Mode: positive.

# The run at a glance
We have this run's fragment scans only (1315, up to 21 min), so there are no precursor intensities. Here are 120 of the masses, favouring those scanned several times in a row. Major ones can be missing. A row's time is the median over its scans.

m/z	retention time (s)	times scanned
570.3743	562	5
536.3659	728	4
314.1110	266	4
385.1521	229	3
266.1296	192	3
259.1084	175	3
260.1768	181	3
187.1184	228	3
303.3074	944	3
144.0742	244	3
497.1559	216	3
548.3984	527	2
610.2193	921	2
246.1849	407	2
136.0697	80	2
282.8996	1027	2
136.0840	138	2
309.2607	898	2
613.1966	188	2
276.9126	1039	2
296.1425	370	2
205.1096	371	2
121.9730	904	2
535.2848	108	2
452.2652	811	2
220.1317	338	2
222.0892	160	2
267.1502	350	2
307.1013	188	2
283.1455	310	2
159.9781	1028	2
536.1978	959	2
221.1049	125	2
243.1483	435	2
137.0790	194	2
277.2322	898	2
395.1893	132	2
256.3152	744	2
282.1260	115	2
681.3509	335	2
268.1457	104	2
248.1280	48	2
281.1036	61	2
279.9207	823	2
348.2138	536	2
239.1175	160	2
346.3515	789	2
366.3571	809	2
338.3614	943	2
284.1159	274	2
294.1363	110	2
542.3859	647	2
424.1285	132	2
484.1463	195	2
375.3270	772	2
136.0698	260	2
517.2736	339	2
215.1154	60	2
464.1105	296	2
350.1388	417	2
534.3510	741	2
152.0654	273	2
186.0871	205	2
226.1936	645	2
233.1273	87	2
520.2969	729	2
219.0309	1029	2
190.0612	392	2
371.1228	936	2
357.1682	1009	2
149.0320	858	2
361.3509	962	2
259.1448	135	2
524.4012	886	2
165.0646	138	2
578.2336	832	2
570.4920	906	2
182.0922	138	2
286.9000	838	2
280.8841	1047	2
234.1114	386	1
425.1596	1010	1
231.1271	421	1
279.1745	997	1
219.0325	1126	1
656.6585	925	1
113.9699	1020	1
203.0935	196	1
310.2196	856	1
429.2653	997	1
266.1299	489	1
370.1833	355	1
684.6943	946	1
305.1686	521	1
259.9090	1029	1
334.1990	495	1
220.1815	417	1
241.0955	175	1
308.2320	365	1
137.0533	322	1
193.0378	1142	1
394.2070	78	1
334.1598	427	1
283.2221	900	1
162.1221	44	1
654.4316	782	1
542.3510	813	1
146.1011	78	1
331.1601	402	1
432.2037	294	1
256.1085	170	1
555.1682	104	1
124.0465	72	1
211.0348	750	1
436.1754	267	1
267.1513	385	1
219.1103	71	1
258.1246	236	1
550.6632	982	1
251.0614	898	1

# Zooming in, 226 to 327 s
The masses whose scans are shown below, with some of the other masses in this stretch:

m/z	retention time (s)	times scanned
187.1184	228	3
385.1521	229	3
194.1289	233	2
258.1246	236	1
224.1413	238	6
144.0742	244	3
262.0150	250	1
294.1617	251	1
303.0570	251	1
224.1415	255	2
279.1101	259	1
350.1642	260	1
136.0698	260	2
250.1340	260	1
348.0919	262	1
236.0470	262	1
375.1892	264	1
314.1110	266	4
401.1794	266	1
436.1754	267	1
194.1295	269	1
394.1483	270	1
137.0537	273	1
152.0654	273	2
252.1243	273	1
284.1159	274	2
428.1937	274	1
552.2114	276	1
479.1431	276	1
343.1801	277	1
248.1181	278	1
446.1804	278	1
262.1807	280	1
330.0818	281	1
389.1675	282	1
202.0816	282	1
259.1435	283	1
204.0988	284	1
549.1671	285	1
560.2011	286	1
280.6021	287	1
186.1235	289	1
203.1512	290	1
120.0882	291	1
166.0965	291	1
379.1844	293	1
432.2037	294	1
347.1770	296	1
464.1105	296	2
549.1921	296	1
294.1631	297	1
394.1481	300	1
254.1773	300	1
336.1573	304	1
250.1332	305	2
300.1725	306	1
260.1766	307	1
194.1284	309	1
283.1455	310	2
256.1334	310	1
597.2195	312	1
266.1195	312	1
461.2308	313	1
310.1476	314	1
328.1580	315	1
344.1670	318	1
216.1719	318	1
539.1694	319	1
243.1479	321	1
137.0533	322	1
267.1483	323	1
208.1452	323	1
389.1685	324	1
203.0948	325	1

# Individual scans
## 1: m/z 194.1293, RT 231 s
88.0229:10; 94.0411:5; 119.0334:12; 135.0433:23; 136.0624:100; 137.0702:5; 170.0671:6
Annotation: Tentative formulas, best first: C10H16N3O+ 0.10.

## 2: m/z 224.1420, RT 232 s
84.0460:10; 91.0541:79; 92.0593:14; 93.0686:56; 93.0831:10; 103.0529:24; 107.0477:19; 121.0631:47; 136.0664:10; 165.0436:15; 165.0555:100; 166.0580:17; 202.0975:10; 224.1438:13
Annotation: Low-mass fragments fit 84.0460 C4H6NO+.

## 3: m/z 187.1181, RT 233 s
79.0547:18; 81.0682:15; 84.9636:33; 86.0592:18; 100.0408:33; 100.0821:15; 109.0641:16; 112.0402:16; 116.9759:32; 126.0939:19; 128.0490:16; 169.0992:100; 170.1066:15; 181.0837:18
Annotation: Low-mass fragments fit 112.0402 C5H6NO2+, 86.0592 C4H8NO+.

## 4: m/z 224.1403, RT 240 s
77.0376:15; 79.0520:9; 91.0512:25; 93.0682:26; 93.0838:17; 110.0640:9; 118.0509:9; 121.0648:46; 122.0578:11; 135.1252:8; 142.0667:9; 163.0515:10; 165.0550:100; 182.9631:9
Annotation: Tentative formulas, best first: C11H18N3O2+ 0.17.

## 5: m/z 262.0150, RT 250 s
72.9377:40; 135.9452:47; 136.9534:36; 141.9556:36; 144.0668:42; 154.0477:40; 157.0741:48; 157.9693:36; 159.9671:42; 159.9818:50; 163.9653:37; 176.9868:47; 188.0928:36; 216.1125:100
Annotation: No confident match or formula.

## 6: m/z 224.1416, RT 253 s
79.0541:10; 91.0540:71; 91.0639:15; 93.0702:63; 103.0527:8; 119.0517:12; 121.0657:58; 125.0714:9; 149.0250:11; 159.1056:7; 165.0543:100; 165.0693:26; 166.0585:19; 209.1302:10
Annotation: Tentative formulas, best first: C11H18N3O2+ 0.17.

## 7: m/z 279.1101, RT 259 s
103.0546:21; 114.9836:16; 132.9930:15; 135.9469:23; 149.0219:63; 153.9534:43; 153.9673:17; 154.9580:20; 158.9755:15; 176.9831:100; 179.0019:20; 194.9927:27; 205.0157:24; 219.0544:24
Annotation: Not annotated.

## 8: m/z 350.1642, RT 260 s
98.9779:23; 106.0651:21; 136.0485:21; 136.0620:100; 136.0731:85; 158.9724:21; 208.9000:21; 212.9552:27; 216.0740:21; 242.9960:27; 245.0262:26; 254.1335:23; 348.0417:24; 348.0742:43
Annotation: Unassigned.

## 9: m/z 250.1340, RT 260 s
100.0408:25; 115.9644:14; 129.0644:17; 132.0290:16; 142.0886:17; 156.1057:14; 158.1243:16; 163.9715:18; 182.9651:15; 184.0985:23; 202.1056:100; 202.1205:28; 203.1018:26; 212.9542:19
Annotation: Low-mass fragments fit 100.0408 C4H6NO2+.

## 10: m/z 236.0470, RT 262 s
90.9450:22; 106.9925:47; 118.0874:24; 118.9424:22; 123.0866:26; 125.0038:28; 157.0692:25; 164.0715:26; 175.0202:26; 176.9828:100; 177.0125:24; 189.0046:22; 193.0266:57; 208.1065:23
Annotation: Not annotated.

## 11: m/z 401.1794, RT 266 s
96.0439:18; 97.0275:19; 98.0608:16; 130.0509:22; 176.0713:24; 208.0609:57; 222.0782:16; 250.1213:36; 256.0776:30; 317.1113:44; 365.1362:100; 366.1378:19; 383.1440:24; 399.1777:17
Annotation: No confident match or formula.

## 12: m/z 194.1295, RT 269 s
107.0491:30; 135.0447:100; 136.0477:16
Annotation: Tentative composition C10H16N3O+. The call may need more than this one scan. Some main peaks are unassigned, so the spectrum may be mixed.

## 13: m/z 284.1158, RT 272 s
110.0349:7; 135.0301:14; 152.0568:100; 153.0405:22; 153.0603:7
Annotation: Unknown.

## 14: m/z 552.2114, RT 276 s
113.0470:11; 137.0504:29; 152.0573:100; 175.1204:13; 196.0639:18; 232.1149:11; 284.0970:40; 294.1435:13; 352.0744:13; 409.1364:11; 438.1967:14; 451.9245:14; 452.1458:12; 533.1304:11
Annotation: Tentative formulas, best first: C30H36NO5P2+ 0.15.

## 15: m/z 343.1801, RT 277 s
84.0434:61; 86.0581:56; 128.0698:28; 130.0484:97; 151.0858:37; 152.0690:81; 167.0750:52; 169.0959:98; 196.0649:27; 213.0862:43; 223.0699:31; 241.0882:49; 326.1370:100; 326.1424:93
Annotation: Tentative formulas, best first: C18H23N4O3+ 0.10.

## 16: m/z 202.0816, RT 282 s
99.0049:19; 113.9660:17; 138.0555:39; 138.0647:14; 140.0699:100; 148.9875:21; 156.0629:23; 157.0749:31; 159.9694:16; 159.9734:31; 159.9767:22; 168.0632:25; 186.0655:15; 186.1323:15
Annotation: Precursor loses CH2O2 + H2O to 138.0647.

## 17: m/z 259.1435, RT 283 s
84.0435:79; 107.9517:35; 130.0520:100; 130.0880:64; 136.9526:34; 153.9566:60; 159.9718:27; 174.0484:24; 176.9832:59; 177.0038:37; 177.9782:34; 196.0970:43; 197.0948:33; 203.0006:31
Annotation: Low-mass fragments fit 130.0880 C6H12NO2+.

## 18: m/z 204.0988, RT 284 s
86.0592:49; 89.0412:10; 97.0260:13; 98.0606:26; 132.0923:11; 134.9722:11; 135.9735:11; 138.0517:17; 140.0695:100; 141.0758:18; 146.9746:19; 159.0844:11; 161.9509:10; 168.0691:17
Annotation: Tentative formulas, best first: C7H14N3O4+ 0.24. Low-mass fragments fit 86.0592 C4H8NO+.

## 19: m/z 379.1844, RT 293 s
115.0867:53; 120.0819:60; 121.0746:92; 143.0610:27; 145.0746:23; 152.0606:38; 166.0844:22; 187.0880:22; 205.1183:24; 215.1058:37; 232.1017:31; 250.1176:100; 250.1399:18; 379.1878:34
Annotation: Precursor loses C5H7NO3 to 250.1399. Low-mass fragments fit 115.0867 C5H11N2O+.

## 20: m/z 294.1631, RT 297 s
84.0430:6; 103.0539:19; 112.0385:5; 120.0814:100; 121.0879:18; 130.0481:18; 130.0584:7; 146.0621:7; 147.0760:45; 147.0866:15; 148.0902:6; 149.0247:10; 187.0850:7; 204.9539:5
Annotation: Tentative composition C18H20N3O+.
Ranked candidates for C18H19N3O [M+H]+: 2-amino-N-[(1S)-1-cyano-2-phenylethyl]-3-phenylpropanamide, N#CC(Cc1ccccc1)NC(=O)C(N)Cc1ccccc1: 0.11 | not listed: 0.89
Assigned peaks: 84.0430: C4H6NO+ | 103.0539: C8H7+ loss of C10H13N3O | 120.0814: C8H10N+ loss of C10H10N2O | 187.0850: C11H11N2O+ loss of C7H9N

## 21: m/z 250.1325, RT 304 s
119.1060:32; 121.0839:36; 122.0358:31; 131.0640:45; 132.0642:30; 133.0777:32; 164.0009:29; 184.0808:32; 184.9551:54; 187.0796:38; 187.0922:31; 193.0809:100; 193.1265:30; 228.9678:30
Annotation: Low-mass fragments fit 119.1060 C6H15O2+.

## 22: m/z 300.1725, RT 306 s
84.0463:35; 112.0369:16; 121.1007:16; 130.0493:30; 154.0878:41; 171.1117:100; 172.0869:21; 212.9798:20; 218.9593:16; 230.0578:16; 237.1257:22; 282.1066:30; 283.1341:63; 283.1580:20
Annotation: Tentative composition C17H22N3O2+. This ion alone may not settle the call.

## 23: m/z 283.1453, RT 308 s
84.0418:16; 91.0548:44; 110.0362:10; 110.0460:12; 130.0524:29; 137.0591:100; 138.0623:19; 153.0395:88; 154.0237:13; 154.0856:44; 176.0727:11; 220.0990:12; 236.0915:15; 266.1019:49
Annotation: Likely formula C17H18N2O2 ([M+H]+, ion C17H19N2O2+).
Ranked candidates for C17H18N2O2 [M+H]+: Oc1ccc(CCNCc2c[nH]c3ccccc23)cc1O: 0.10 | not listed: 0.90
Assigned peaks: 91.0548: C7H7+ loss of C10H12N2O2 | 137.0591: C8H9O2+ loss of C9H10N2 | 154.0856: C8H12NO2+ loss of C9H7N | 176.0727: C10H10NO2+ loss of C7H9N

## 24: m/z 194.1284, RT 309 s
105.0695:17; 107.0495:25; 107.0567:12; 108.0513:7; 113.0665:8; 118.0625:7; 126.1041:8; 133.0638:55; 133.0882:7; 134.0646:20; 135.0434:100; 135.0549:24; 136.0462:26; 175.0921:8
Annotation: Composition C10H16N3O+; not identified further. A better scan would help confirm this.

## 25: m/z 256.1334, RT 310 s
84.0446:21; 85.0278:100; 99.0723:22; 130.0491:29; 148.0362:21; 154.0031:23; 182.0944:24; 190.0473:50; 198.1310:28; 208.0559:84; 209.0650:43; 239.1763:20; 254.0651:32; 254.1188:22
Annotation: Tentative composition C16H18NO2+. A better scan would help confirm this. Some main peaks are unassigned, so the spectrum may be mixed.

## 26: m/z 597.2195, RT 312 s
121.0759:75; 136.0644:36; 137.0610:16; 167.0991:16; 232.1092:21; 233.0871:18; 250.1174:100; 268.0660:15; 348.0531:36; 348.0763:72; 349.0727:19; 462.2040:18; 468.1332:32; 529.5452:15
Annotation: Tentative formulas, best first: C23H37N2O16+ 0.13.

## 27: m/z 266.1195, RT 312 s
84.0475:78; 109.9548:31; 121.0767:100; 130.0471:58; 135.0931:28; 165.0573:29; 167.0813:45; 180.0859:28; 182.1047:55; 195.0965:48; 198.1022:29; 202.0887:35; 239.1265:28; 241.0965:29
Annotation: Tentative composition C17H16NO2+. This ion alone may not settle the call. Some main peaks are unassigned, so the spectrum may be mixed.

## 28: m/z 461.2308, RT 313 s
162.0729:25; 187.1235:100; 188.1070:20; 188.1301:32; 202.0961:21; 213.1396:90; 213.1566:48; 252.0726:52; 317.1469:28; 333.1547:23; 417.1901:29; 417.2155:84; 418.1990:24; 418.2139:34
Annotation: Unknown.

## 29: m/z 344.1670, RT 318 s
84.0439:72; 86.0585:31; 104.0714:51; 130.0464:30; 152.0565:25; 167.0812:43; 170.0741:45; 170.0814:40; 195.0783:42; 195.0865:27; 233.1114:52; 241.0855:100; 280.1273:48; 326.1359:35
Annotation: Low-mass fragments fit 104.0714 C4H10NO2+, 86.0585 C4H8NO+.

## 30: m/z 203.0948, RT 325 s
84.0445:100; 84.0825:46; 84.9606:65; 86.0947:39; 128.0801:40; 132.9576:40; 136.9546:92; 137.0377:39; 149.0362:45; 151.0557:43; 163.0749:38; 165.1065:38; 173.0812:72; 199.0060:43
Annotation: Precursor loses CH2O to 173.0812. Low-mass fragments fit 86.0947 C5H12N+, 84.0825 C5H10N+.

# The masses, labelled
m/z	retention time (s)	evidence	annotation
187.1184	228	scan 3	unlabelled
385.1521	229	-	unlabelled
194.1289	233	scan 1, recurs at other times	unlabelled (perhaps background, or a peak's tail)
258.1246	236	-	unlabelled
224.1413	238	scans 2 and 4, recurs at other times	unlabelled (perhaps background, or a peak's tail)
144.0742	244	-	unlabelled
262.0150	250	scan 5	unlabelled
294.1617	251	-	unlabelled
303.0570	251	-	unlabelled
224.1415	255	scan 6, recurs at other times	unlabelled (perhaps background, or a peak's tail)
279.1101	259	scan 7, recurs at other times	unlabelled (perhaps background, or a peak's tail)
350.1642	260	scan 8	unlabelled
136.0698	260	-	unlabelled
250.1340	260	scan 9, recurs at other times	unlabelled (perhaps background, or a peak's tail)
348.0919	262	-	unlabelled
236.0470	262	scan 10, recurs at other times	unlabelled (perhaps background, or a peak's tail)
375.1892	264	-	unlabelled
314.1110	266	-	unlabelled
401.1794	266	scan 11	unlabelled
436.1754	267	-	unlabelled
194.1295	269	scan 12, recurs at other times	tentatively C10H16N3O+ (the spectrum may be mixed) (perhaps background, or a peak's tail)
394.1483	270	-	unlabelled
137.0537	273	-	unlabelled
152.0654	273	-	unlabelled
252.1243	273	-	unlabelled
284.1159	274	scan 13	unlabelled
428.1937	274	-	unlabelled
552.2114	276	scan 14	unlabelled
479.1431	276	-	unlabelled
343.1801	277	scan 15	unlabelled
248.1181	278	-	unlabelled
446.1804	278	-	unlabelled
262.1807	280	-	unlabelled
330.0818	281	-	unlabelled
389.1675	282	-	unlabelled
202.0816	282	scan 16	unlabelled
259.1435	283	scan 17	unlabelled
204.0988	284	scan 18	unlabelled
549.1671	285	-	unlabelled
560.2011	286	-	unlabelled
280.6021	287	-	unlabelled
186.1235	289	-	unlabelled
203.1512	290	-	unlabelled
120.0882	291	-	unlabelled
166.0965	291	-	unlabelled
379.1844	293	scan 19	unlabelled
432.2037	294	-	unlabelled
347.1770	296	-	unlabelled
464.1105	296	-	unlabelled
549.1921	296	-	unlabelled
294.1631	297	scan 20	tentatively C18H20N3O+
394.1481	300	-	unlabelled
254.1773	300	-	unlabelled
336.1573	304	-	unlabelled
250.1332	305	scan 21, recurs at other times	unlabelled (perhaps background, or a peak's tail)
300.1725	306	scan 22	tentatively C17H22N3O2+
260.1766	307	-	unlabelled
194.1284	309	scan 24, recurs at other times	probably C10H16N3O+ (perhaps background, or a peak's tail)
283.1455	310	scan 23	probably C17H18N2O2 [M+H]+
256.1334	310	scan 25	tentatively C16H18NO2+ (the spectrum may be mixed)
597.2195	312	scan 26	unlabelled
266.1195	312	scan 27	tentatively C17H16NO2+ (the spectrum may be mixed)
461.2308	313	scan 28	unlabelled
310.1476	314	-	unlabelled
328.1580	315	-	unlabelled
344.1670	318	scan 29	unlabelled
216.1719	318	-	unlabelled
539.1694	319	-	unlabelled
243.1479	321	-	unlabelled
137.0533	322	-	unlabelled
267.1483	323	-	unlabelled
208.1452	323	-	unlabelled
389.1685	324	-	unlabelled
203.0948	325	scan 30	unlabelled